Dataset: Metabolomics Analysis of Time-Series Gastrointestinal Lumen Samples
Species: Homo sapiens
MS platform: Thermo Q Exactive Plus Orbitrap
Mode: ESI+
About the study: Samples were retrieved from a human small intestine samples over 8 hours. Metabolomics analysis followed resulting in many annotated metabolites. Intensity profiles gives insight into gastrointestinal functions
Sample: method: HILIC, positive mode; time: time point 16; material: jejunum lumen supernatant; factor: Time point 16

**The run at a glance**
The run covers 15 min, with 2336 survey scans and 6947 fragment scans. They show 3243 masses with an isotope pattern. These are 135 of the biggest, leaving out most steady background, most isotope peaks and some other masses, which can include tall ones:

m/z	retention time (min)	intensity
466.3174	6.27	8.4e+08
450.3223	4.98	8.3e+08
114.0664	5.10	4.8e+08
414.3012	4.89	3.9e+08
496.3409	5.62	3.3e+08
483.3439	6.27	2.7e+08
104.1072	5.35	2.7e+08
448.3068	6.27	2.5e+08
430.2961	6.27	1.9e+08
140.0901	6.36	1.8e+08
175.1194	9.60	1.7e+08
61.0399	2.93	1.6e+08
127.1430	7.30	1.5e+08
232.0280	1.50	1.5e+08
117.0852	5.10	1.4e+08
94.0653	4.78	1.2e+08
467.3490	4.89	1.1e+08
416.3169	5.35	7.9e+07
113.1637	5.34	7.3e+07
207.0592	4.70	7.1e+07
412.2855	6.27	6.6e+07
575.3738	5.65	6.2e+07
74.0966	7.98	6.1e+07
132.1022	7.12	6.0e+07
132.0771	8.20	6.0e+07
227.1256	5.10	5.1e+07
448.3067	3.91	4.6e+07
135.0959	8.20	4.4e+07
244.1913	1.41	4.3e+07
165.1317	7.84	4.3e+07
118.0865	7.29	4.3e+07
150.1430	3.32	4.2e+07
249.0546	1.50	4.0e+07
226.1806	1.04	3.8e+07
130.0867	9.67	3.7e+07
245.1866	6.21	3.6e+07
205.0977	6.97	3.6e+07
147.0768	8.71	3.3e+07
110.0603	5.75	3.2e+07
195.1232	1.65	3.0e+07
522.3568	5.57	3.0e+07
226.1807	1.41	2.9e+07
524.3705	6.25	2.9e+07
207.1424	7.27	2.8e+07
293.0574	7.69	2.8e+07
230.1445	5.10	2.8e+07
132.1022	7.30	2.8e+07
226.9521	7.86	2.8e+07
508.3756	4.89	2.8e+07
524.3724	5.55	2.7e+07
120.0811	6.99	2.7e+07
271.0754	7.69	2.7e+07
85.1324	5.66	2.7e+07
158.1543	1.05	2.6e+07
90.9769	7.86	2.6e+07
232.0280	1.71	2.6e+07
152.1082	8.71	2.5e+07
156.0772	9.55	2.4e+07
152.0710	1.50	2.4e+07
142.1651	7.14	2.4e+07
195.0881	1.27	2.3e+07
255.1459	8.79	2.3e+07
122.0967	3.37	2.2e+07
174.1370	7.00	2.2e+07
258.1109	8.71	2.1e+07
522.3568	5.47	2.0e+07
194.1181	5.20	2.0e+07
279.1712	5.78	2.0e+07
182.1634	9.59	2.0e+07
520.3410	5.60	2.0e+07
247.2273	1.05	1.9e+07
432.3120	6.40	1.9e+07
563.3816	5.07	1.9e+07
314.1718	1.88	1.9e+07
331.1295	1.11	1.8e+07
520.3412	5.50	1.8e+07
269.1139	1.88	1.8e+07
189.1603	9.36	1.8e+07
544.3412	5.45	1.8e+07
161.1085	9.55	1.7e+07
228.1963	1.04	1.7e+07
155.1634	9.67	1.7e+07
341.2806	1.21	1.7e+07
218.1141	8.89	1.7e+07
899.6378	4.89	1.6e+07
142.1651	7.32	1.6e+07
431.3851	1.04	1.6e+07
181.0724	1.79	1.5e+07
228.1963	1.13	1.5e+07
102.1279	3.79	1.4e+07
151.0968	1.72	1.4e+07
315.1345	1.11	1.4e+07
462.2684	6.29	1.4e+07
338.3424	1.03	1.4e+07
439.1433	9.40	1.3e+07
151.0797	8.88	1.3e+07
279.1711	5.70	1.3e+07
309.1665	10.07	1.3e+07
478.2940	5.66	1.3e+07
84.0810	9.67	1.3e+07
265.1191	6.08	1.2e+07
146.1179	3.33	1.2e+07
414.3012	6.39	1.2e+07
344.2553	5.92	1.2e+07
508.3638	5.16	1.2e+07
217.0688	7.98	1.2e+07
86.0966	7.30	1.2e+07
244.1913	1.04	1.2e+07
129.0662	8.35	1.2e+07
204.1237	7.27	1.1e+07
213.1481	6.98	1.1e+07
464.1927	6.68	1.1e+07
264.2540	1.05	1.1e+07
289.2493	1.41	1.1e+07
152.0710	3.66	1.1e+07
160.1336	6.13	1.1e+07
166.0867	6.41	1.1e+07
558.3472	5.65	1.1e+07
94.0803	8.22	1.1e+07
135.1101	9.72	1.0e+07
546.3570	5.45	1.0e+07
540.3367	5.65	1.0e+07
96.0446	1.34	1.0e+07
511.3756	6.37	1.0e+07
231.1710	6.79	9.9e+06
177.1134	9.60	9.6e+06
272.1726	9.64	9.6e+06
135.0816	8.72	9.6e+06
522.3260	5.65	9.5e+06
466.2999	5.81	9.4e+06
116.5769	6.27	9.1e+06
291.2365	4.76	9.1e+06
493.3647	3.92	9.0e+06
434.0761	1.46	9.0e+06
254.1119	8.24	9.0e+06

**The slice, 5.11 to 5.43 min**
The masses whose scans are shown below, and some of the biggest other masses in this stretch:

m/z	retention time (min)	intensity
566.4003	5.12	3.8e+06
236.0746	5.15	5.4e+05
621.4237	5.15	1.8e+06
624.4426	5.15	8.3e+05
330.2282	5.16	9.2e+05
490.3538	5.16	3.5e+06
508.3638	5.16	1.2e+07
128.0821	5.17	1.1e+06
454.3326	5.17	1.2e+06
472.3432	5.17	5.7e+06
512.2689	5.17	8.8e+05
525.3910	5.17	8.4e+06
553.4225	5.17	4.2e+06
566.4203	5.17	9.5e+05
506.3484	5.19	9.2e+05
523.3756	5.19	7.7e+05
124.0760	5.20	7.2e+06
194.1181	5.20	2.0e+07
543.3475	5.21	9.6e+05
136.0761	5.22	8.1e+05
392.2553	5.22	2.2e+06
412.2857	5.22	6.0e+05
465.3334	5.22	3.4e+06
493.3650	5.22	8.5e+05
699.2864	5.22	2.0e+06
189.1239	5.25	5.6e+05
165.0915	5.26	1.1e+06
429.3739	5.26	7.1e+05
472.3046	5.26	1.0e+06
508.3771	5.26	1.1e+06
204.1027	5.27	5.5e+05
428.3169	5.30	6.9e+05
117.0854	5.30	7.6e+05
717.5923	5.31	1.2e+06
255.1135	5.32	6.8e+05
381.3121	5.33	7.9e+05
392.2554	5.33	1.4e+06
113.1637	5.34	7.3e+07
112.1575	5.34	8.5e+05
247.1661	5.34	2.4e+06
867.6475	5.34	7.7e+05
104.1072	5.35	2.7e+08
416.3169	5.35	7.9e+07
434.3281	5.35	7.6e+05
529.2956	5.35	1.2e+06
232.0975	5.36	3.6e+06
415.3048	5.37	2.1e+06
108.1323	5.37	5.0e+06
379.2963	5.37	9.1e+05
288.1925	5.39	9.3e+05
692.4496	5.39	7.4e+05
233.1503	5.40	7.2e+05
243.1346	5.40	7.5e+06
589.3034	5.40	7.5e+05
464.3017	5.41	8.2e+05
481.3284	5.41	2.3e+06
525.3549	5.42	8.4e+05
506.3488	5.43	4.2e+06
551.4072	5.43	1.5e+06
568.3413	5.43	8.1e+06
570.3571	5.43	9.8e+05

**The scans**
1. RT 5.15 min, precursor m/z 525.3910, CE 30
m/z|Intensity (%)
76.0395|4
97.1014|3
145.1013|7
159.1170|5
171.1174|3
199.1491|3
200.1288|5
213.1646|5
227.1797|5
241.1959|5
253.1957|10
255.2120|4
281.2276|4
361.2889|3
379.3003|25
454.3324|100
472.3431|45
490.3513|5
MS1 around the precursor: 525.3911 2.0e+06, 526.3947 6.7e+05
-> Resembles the [M+NH4]+ spectrum of trihydroxycholestanoic acid (CC(CCCC(C)C1CCC2C3C(O)CC4CC(O)CCC4(C)C3CC(O)C12C)C(=O)O, m/z 468.3684); the precursor differs by +C2H3NO. Formula C29H49NO6, [M+NH4]+. The formula is firmer than the structure.
Annotated peaks:
- m/z 97.1014 C7H13+
- m/z 145.1013 C11H13+
- m/z 159.1170 C12H15+
- m/z 171.1174 C13H15+
- m/z 199.1491 C15H19+
- m/z 213.1646 C16H21+
- m/z 227.1797 C17H23+
- m/z 241.1959 C18H25+
- m/z 253.1957 C19H25+
- m/z 255.2120 C19H27+
- m/z 379.3003 C27H39O+
- m/z 454.3324 C29H44NO3+
- m/z 472.3431 C29H46NO4+ (2 H2O + NH3 lost)

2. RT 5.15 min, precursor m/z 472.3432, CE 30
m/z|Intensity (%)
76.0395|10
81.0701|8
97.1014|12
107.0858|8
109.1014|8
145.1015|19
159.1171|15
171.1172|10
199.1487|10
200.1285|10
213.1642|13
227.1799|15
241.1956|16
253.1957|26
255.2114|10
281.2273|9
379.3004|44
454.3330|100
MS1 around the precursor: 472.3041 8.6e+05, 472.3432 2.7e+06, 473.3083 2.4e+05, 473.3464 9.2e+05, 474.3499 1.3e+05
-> Comes out with scan 1, and together they fit one molecule, C29H49NO6, as [M+NH4]+ there and [M+H-2H2O]+ here. So this ion is probably C29H46NO4+.
Annotated peaks:
- m/z 76.0395 C2H6NO2+
- m/z 81.0701 C6H9+
- m/z 107.0858 C8H11+
- m/z 109.1014 C8H13+
- m/z 145.1015 C11H13+
- m/z 159.1171 C12H15+
- m/z 171.1172 C13H15+
- m/z 199.1487 C15H19+
- m/z 200.1285 C10H18NO3+
- m/z 213.1642 C16H21+
- m/z 227.1799 C17H23+
- m/z 241.1956 C18H25+
- m/z 253.1957 C19H25+
- m/z 255.2114 C19H27+
- m/z 281.2273 C21H29+
- m/z 379.3004 C27H39O+ (C2H7NO3 lost)
- m/z 454.3330 C29H44NO3+ (H2O lost)

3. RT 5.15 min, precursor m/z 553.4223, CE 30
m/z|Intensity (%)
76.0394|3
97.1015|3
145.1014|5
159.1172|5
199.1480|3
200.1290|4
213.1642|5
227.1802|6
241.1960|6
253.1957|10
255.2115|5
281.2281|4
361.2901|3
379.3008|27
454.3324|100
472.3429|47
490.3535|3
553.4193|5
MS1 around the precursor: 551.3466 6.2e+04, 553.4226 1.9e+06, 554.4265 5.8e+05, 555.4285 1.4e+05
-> Ion C31H57N2O6+, likely [M+NH4]+ of C31H53NO6; structure open. Likely class: Steroids and steroid derivatives.
Annotated peaks:
- m/z 145.1014 C11H13+
- m/z 159.1172 C12H15+
- m/z 200.1290 C10H18NO3+
- m/z 213.1642 C16H21+
- m/z 227.1802 C17H23+
- m/z 241.1960 C18H25+
- m/z 253.1957 C19H25+
- m/z 255.2115 C19H27+
- m/z 454.3324 C29H44NO3+
- m/z 472.3429 C29H46NO4+
- m/z 553.4193 C31H57N2O6+ precursor

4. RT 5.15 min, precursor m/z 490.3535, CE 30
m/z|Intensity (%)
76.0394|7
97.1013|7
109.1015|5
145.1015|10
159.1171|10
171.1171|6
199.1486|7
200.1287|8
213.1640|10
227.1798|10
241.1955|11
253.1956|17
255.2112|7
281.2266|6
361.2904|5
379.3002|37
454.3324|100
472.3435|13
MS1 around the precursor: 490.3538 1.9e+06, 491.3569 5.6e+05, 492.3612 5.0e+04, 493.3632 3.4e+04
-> Appears at about the same time as scan 1, and the two masses fit one molecule, C29H49NO6, as [M+NH4]+ there and [M+H-H2O]+ here. So this ion is probably C29H48NO5+.
Annotated peaks:
- m/z 76.0394 C2H6NO2+
- m/z 109.1015 C8H13+
- m/z 145.1015 C11H13+
- m/z 159.1171 C12H15+
- m/z 171.1171 C13H15+
- m/z 199.1486 C15H19+
- m/z 200.1287 C10H18NO3+
- m/z 213.1640 C16H21+
- m/z 227.1798 C17H23+
- m/z 241.1955 C18H25+
- m/z 253.1956 C19H25+
- m/z 255.2112 C19H27+
- m/z 281.2266 C21H29+
- m/z 361.2904 C27H37+
- m/z 379.3002 C27H39O+
- m/z 454.3324 C29H44NO3+ (2 H2O lost)
- m/z 472.3435 C29H46NO4+ (H2O lost)

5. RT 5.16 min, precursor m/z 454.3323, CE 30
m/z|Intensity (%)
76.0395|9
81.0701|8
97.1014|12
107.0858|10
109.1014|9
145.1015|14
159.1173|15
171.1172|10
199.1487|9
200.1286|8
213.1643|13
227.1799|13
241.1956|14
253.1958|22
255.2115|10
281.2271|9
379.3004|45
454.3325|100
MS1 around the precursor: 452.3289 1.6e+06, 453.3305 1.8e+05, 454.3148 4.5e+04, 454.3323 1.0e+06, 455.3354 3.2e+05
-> Appears at about the same time as scan 1, which has this ion among its fragments, so it may be a piece formed before the scan. From this scan alone: Composition C29H44NO3+; not identified further. Likely class: Steroids and steroid derivatives.
Annotated peaks:
- m/z 76.0395 C2H6NO2+
- m/z 81.0701 C6H9+
- m/z 97.1014 C7H13+
- m/z 107.0858 C8H11+
- m/z 109.1014 C8H13+
- m/z 145.1015 C11H13+
- m/z 159.1173 C12H15+
- m/z 171.1172 C13H15+
- m/z 199.1487 C15H19+
- m/z 200.1286 C10H18NO3+
- m/z 213.1643 C16H21+
- m/z 227.1799 C17H23+
- m/z 241.1956 C18H25+
- m/z 253.1958 C19H25+
- m/z 255.2115 C19H27+
- m/z 281.2271 C21H29+
- m/z 379.3004 C27H39O+ (C2H5NO2 lost)
- m/z 454.3325 C29H44NO3+ precursor

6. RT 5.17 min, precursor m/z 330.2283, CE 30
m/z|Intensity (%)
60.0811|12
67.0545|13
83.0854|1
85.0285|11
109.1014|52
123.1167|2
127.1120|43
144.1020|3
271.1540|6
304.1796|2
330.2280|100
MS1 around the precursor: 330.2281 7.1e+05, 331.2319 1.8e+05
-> Ion C17H32NO5+, likely [M+H]+ of C17H31NO5; structure open.
Annotated peaks:
- m/z 60.0811 C3H10N+
- m/z 67.0545 C5H7+
- m/z 85.0285 C4H5O2+
- m/z 109.1014 C8H13+
- m/z 123.1167 C9H15+
- m/z 127.1120 C8H15O+
- m/z 144.1020 C7H14NO2+
- m/z 271.1540 C14H23O5+ (C3H9N lost)
- m/z 330.2280 C17H32NO5+ precursor

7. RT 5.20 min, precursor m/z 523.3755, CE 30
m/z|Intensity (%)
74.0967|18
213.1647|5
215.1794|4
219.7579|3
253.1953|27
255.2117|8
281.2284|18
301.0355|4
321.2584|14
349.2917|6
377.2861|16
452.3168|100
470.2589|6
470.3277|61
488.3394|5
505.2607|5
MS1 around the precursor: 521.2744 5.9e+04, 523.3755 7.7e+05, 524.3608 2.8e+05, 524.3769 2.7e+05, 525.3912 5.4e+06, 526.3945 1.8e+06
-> Ion C29H51N2O6+, likely [M+NH4]+ of C29H47NO6; structure open. Likely class: Steroids and steroid derivatives.
Annotated peaks:
- m/z 74.0967 C4H12N+
- m/z 213.1647 C16H21+
- m/z 215.1794 C16H23+
- m/z 253.1953 C19H25+
- m/z 255.2117 C19H27+
- m/z 452.3168 C29H42NO3+
- m/z 470.3277 C29H44NO4+ (2 H2O + NH3 lost)
- m/z 488.3394 C29H46NO5+ (H2O + NH3 lost)

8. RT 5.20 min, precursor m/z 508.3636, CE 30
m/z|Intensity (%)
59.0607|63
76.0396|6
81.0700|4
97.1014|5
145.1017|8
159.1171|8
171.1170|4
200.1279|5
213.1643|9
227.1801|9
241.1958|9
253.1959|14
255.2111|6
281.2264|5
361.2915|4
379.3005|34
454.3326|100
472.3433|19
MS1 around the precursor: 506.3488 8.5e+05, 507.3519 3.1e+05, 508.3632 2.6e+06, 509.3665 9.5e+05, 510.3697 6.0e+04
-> Comes out with scan 1, and the two masses fit one molecule, C29H49NO6, as [M+NH4]+ there and [M+H]+ here. So this ion is probably C29H50NO6+.
Annotated peaks:
- m/z 76.0396 C2H6NO2+
- m/z 81.0700 C6H9+
- m/z 97.1014 C7H13+
- m/z 145.1017 C11H13+
- m/z 159.1171 C12H15+
- m/z 171.1170 C13H15+
- m/z 200.1279 C10H18NO3+
- m/z 213.1643 C16H21+
- m/z 227.1801 C17H23+
- m/z 241.1958 C18H25+
- m/z 253.1959 C19H25+
- m/z 255.2111 C19H27+
- m/z 379.3005 C27H39O+
- m/z 454.3326 C29H44NO3+ (3 H2O lost)
- m/z 472.3433 C29H46NO4+ (2 H2O lost)
Possible structures for C29H49NO6 [M+H]+ (probability):
- CC(CCCC(C)C1CCC2C3C(O)CC4CC(O)CCC4(C)C3CC(O)C12C)C(=O)NCC(=O)O (in silico), p=0.12
- other, p=0.88

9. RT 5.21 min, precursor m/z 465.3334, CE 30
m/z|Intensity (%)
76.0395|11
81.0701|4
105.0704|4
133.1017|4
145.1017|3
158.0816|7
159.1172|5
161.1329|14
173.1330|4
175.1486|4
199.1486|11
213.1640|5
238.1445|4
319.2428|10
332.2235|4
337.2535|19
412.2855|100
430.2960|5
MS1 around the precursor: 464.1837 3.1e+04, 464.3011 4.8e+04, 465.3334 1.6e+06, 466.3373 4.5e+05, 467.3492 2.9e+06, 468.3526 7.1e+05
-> Composition C26H45N2O5+; not identified further. Likely class: Steroids and steroid derivatives.
Annotated peaks:
- m/z 76.0395 C2H6NO2+
- m/z 81.0701 C6H9+
- m/z 158.0816 C7H12NO3+
- m/z 159.1172 C12H15+
- m/z 161.1329 C12H17+
- m/z 173.1330 C13H17+
- m/z 175.1486 C13H19+
- m/z 199.1486 C15H19+
- m/z 213.1640 C16H21+
- m/z 319.2428 C24H31+
- m/z 332.2235 C20H30NO3+
- m/z 337.2535 C24H33O+
- m/z 412.2855 C26H38NO3+ (2 H2O + NH3 lost)
- m/z 430.2960 C26H40NO4+ (H2O + NH3 lost)
Possible structures for C26H41NO5 [M+NH4]+ (probability):
- CC(CCC(=O)NCC(=O)O)C1CCC2C3C(O)C=C4CC(O)CCC4(C)C3CCC12C, p=0.37
- other, p=0.63

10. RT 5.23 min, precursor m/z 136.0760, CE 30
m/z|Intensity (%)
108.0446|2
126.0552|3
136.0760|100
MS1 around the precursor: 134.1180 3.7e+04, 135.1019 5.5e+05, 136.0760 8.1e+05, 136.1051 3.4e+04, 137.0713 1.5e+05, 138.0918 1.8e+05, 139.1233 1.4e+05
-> Tentative composition C8H10NO+. May be an in-source fragment.

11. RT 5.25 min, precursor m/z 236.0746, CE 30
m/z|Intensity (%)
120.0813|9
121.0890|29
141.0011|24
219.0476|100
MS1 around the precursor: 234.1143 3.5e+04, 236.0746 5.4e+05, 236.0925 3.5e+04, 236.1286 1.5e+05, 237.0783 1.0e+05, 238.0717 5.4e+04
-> Composition C12H14NO2S+; not identified further.
Annotated peaks:
- m/z 120.0813 C8H10N+
- m/z 121.0890 C8H11N+•
- m/z 141.0011 C6H5O2S+ (C6H9N lost)
- m/z 219.0476 C12H11O2S+ (NH3 lost)

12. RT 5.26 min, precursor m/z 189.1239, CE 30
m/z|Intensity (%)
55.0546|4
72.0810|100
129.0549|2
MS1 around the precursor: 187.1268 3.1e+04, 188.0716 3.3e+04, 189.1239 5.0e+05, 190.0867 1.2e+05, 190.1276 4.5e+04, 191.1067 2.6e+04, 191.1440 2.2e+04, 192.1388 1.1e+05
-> Composition C8H17N2O3+; not identified further.
Annotated peaks:
- m/z 55.0546 C4H7+
- m/z 72.0810 C4H10N+
Possible structures for C8H16N2O3 [M+H]+ (probability):
- Val-L-Ala, CC(NC(=O)C(N)C(C)C)C(=O)O, p=0.13
- Ala-Val, CC(N)C(=O)NC(C(=O)O)C(C)C, p=0.05
- other, p=0.82

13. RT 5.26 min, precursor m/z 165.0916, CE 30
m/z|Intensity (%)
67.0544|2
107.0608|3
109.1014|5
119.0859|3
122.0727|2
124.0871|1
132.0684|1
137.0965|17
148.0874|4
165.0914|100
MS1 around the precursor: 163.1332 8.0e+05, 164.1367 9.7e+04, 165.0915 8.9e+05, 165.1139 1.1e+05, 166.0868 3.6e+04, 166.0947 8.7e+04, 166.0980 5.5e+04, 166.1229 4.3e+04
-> Composition C10H13O2+; not identified further. May be an in-source fragment.
Annotated peaks:
- m/z 67.0544 C5H7+ (C5H6O2 lost)
- m/z 109.1014 C8H13+ (C2O2 lost)
- m/z 119.0859 C9H11+ (CH2O2 lost)
- m/z 137.0965 C9H13O+ (CO lost)
- m/z 165.0914 C10H13O2+ precursor

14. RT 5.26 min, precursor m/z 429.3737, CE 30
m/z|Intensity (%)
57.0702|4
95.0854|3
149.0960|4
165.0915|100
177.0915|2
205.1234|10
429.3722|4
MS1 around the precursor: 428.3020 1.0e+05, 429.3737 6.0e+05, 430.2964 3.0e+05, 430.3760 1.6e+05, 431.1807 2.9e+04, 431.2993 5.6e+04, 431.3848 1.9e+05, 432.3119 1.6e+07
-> Composition C29H49O2+; not identified further. Likely class: Prenol lipids.
Annotated peaks:
- m/z 165.0915 C10H13O2+
- m/z 205.1234 C13H17O2+
- m/z 429.3722 C29H49O2+ precursor

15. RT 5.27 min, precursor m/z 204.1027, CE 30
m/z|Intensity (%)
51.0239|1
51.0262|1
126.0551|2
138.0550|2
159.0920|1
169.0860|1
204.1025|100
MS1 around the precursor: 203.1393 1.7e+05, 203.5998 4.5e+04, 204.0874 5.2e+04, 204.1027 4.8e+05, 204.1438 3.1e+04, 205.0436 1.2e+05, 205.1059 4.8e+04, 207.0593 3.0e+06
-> Tentative composition C12H14NO2+. A better scan would help confirm this.
Annotated peaks:
- m/z 51.0239 C4H3+
- m/z 126.0551 C6H8NO2+ (C6H6 lost)
- m/z 138.0550 C7H8NO2+ (C5H6 lost)
- m/z 204.1025 C12H14NO2+ precursor

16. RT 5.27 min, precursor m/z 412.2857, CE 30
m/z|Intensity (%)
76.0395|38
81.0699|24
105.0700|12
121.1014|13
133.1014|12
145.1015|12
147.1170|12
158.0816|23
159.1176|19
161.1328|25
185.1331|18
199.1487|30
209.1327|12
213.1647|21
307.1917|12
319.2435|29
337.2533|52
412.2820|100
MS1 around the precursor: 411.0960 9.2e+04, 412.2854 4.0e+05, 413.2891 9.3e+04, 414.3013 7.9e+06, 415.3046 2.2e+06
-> Elutes with scan 9, which has this ion among its fragments, so it may be a piece formed before the scan. Going by this scan only: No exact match. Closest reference: Glycoursodeoxycholic acid, CC(CCC(=O)NCC(=O)O)C1CCC2C3C(O)CC4CC(O)CCC4(C)C3CCC12C ([M+H-2H2O]+ 414.3003), shifted by -2.0157 (-H2). That gives C26H38NO3+. The scaffold is a hypothesis.
Annotated peaks:
- m/z 76.0395 C2H6NO2+
- m/z 81.0699 C6H9+
- m/z 105.0700 C8H9+
- m/z 121.1014 C9H13+
- m/z 133.1014 C10H13+
- m/z 145.1015 C11H13+
- m/z 147.1170 C11H15+
- m/z 158.0816 C7H12NO3+
- m/z 159.1176 C12H15+
- m/z 161.1328 C12H17+
- m/z 185.1331 C14H17+
- m/z 199.1487 C15H19+
- m/z 209.1327 C16H17+
- m/z 213.1647 C16H21+
- m/z 319.2435 C24H31+ (C2H7NO3 lost)
- m/z 337.2533 C24H33O+ (C2H5NO2 lost)
- m/z 412.2820 C26H38NO3+ precursor

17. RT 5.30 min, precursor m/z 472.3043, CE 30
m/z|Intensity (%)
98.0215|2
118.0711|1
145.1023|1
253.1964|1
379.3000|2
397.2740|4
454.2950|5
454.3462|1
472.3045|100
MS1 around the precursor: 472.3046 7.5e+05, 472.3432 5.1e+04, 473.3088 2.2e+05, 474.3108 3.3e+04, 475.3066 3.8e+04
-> [M+Na]+ of C26H43NO5; best candidate, uncertain: glycodeoxycholic acid, CC(CCC(=O)NCC(=O)O)C1CCC2C3CCC4CC(O)CCC4(C)C3CC(O)C12C. Likely class: Steroids and steroid derivatives.
Annotated peaks:
- m/z 98.0215 C2H5NNaO2+
- m/z 145.1023 C11H13+
- m/z 253.1964 C19H25+
- m/z 397.2740 C26H37O3+
- m/z 454.2950 C26H41NNaO4+ (H2O lost)
- m/z 472.3045 C26H43NNaO5+ precursor
Possible structures for C26H43NO5 [M+Na]+ (probability):
- glycodeoxycholic acid, CC(CCC(=O)NCC(=O)O)C1CCC2C3CCC4CC(O)CCC4(C)C3CC(O)C12C, p=0.53
- Glycoursodeoxycholic acid, CC(CCC(=O)NCC(=O)O)C1CCC2C3C(O)CC4CC(O)CCC4(C)C3CCC12C, p=0.07
- Glycohyodeoxycholic acid, CC(CCC(=O)NCC(=O)O)C1CCC2C3CC(O)C4CC(O)CCC4(C)C3CCC12C, p=0.04
- other, p=0.36

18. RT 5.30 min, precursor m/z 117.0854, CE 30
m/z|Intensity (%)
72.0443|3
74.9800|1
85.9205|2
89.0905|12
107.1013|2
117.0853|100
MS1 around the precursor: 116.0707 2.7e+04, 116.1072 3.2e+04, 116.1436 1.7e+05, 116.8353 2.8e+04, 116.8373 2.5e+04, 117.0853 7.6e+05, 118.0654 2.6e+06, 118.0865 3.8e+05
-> Precursor loses CO to 89.0905.

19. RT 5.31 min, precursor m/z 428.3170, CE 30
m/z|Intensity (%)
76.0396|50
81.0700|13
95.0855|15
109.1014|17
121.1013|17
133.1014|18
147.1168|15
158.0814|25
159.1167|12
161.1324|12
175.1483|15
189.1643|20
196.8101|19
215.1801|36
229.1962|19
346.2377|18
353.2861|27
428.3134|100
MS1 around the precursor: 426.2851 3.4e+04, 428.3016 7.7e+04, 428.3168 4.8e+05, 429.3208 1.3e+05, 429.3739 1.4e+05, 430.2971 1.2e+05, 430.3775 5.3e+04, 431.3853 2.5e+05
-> Small ions: 161.1324 C12H17+, 158.0814 C7H12NO3+, 147.1168 C11H15+, 133.1014 C10H13+, 121.1013 C9H13+, 109.1014 C8H13+, 95.0855 C7H11+, 81.0700 C6H9+, 76.0396 C2H6NO2+.

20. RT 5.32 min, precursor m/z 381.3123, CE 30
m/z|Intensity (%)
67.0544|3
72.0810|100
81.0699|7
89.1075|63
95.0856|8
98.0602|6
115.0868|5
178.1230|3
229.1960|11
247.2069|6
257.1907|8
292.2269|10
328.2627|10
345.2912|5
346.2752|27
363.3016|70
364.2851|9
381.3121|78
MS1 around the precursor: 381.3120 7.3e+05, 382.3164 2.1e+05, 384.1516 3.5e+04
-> Ion C22H41N2O3+, likely [M+H]+ of C22H40N2O3; structure open.
Annotated peaks:
- m/z 72.0810 C4H10N+
- m/z 81.0699 C6H9+
- m/z 89.1075 C4H13N2+
- m/z 95.0856 C7H11+
- m/z 98.0602 C5H8NO+
- m/z 115.0868 C5H11N2O+
- m/z 247.2069 C17H27O+
- m/z 292.2269 C18H30NO2+ (C4H11NO lost)
- m/z 345.2912 C22H37N2O+ (2 H2O lost)
- m/z 346.2752 C22H36NO2+ (H2O + NH3 lost)
- m/z 363.3016 C22H39N2O2+ (H2O lost)
- m/z 364.2851 C22H38NO3+ (NH3 lost)
- m/z 381.3121 C22H41N2O3+ precursor
Possible structures for C22H40N2O3 [M+H]+ (probability):
- CCCCCC(O)C=CC1CCC(=O)C1CCCCC(=O)NCCCCN (in silico), p=0.11
- other, p=0.89

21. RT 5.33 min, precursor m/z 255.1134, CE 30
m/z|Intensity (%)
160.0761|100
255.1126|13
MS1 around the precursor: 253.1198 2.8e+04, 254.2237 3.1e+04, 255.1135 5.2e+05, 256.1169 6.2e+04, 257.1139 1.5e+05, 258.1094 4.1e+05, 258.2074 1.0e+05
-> Ion C15H15N2O2+, likely [M+H]+ of C15H14N2O2; structure open.
Annotated peaks:
- m/z 160.0761 C10H10NO+ (C5H5NO lost)
- m/z 255.1126 C15H15N2O2+ precursor

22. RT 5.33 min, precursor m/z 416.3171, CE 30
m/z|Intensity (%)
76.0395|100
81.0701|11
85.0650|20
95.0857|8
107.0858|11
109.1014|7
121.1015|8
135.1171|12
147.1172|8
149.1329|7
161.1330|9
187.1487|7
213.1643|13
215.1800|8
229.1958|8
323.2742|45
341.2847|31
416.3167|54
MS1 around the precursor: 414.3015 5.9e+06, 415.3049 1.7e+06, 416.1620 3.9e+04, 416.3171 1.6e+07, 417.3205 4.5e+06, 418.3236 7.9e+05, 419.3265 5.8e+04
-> Composition C26H42NO3+; not identified further. Likely class: Steroids and steroid derivatives.
Annotated peaks:
- m/z 76.0395 C2H6NO2+
- m/z 81.0701 C6H9+
- m/z 85.0650 C5H9O+
- m/z 95.0857 C7H11+
- m/z 107.0858 C8H11+
- m/z 109.1014 C8H13+
- m/z 121.1015 C9H13+
- m/z 135.1171 C10H15+
- m/z 147.1172 C11H15+
- m/z 149.1329 C11H17+
- m/z 161.1330 C12H17+
- m/z 187.1487 C14H19+
- m/z 213.1643 C16H21+
- m/z 215.1800 C16H23+
- m/z 229.1958 C17H25+
- m/z 323.2742 C24H35+ (C2H7NO3 lost)
- m/z 341.2847 C24H37O+ (C2H5NO2 lost)
- m/z 416.3167 C26H42NO3+ precursor

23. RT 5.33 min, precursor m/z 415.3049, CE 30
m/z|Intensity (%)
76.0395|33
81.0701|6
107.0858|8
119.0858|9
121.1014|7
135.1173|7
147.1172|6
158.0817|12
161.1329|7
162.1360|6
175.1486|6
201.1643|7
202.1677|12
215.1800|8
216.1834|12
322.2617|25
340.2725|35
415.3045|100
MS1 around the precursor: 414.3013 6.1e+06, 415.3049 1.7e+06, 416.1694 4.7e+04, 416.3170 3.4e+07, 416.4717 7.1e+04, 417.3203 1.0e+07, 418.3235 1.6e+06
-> Tentative composition C23H43O6+. May be an in-source fragment. Some main peaks are unassigned, so the spectrum may be mixed.

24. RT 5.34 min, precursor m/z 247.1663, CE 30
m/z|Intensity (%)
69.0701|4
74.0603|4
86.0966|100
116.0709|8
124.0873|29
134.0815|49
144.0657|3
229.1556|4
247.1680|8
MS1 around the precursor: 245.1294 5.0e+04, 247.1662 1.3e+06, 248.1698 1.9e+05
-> Ion C11H23N2O4+, likely [M+H]+ of C11H22N2O4; structure open. Likely class: Carboxylic acids and derivatives.
Annotated peaks:
- m/z 69.0701 C5H9+
- m/z 86.0966 C5H12N+
- m/z 116.0709 C5H10NO2+
- m/z 134.0815 C5H12NO3+
- m/z 229.1556 C11H21N2O3+ (H2O lost)
- m/z 247.1680 C11H23N2O4+ precursor
Possible structures for C11H22N2O4 [M+H]+ (probability):
- CCC(C)C(N)C(=O)NC(C(=O)OC)C(C)O (in silico), p=0.10
- other, p=0.90

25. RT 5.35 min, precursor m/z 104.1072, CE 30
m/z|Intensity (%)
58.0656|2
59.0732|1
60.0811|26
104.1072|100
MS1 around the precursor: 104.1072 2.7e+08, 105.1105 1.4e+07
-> Composition C5H14NO+; not identified further. Likely class: Organonitrogen compounds. May be an in-source fragment.
Annotated peaks:
- m/z 58.0656 C3H8N+ (C2H6O lost)
- m/z 60.0811 C3H10N+ (C2H4O lost)
- m/z 104.1072 C5H14NO+ precursor

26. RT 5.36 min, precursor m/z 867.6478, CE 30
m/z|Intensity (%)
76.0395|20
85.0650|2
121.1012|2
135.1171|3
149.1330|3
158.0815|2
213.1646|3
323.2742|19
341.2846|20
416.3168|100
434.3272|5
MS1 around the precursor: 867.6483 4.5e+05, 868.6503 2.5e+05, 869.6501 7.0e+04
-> Composition C52H87N2O8+; not identified further. Likely class: Steroids and steroid derivatives.
Annotated peaks:
- m/z 76.0395 C2H6NO2+
- m/z 323.2742 C24H35+
- m/z 341.2846 C24H37O+
- m/z 416.3168 C26H42NO3+
- m/z 434.3272 C26H44NO4+

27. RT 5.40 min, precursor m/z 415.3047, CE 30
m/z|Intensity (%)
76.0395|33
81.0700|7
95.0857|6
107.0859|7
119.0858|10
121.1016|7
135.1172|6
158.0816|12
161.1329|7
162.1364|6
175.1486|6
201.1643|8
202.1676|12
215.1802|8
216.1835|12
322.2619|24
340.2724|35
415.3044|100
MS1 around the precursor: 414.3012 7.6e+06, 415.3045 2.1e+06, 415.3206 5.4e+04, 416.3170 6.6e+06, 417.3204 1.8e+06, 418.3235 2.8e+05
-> Precursor loses C2H5NO2 to 340.2724. Small ions: 161.1329 C12H17+, 158.0816 C7H12NO3+, 135.1172 C10H15+, 121.1016 C9H13+, 119.0858 C9H11+, 107.0859 C8H11+, 95.0857 C7H11+, 81.0700 C6H9+, 76.0395 C2H6NO2+.

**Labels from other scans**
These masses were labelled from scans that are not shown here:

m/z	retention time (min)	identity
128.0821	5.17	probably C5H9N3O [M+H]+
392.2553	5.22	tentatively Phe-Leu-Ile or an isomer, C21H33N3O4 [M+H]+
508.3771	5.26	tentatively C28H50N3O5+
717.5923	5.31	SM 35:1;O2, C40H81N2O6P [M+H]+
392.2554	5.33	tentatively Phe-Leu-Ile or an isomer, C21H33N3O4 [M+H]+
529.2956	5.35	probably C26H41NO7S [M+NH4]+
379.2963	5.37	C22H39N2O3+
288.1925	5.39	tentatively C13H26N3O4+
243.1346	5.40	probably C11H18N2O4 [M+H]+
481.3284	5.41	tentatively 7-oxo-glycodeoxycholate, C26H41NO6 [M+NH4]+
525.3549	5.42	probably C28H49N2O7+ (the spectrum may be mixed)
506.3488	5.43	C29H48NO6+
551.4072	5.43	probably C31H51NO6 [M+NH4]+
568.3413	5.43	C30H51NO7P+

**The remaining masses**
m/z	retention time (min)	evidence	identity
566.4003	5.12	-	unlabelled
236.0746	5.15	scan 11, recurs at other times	C12H14NO2S+ (perhaps background, or a peak's tail)
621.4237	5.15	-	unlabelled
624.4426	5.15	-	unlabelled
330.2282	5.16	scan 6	probably C17H31NO5 [M+H]+
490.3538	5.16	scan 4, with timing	probably [M+H-H2O]+ of the molecule that gives 508.3638 (C29H49NO6)
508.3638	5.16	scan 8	probably C29H49NO6 [M+H]+
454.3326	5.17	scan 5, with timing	C29H44NO3+, probably an in-source fragment of the molecule that gives 508.3638 (C29H49NO6)
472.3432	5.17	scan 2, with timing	probably [M+H-2H2O]+ of the molecule that gives 508.3638 (C29H49NO6)
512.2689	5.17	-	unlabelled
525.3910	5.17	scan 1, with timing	probably [M+NH4]+ of the molecule that gives 508.3638 (C29H49NO6)
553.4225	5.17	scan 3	probably C31H53NO6 [M+NH4]+
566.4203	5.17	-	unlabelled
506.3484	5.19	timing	probably [M+H]+ of the molecule that gives 523.3756 (C29H47NO6)
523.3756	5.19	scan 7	probably C29H47NO6 [M+NH4]+
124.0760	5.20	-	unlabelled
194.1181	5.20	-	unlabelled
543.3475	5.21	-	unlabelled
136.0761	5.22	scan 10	tentatively C8H10NO+
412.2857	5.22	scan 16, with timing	C26H38NO3+, probably an in-source fragment of the molecule that gives 465.3334 (C26H45N2O5+)
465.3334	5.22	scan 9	C26H45N2O5+
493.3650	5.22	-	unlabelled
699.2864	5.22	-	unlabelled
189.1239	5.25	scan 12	C8H17N2O3+
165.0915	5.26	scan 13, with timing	C10H13O2+, probably an in-source fragment of the molecule that gives 429.3739 (C29H49O2+)
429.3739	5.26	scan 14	C29H49O2+
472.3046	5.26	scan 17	tentatively glycodeoxycholic acid, C26H43NO5 [M+Na]+
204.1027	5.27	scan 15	tentatively C12H14NO2+
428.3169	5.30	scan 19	unlabelled
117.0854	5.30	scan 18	unlabelled
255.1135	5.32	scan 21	probably C15H14N2O2 [M+H]+
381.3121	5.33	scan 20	probably C22H40N2O3 [M+H]+
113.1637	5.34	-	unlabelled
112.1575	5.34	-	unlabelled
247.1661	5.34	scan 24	probably C11H22N2O4 [M+H]+
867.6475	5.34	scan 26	C52H87N2O8+
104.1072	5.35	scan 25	C5H14NO+
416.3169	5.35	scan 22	C26H42NO3+
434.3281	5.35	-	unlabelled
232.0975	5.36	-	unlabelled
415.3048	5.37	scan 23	tentatively C23H43O6+ (the spectrum may be mixed)
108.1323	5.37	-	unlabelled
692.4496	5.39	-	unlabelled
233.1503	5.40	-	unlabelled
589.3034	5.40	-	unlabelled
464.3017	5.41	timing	probably [M+H]+ of the molecule that gives 481.3284 (tentatively 7-oxo-glycodeoxycholate)
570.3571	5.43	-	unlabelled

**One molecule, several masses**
- At 5.16 min, 5 masses probably come from one molecule, C29H49NO6: 508.3638 [M+H]+, 525.3910 [M+NH4]+, 490.3538 [M+H-H2O]+, 472.3432 [M+H-2H2O]+ and 454.3326 fragment.
- At 5.19 min, 2 masses probably come from one molecule, C29H47NO6: 523.3756 [M+NH4]+ and 506.3484 [M+H]+.
- At 5.41 min, 2 masses probably come from one molecule, tentatively 7-oxo-glycodeoxycholate (C26H41NO6): 481.3284 [M+NH4]+ and 464.3017 [M+H]+.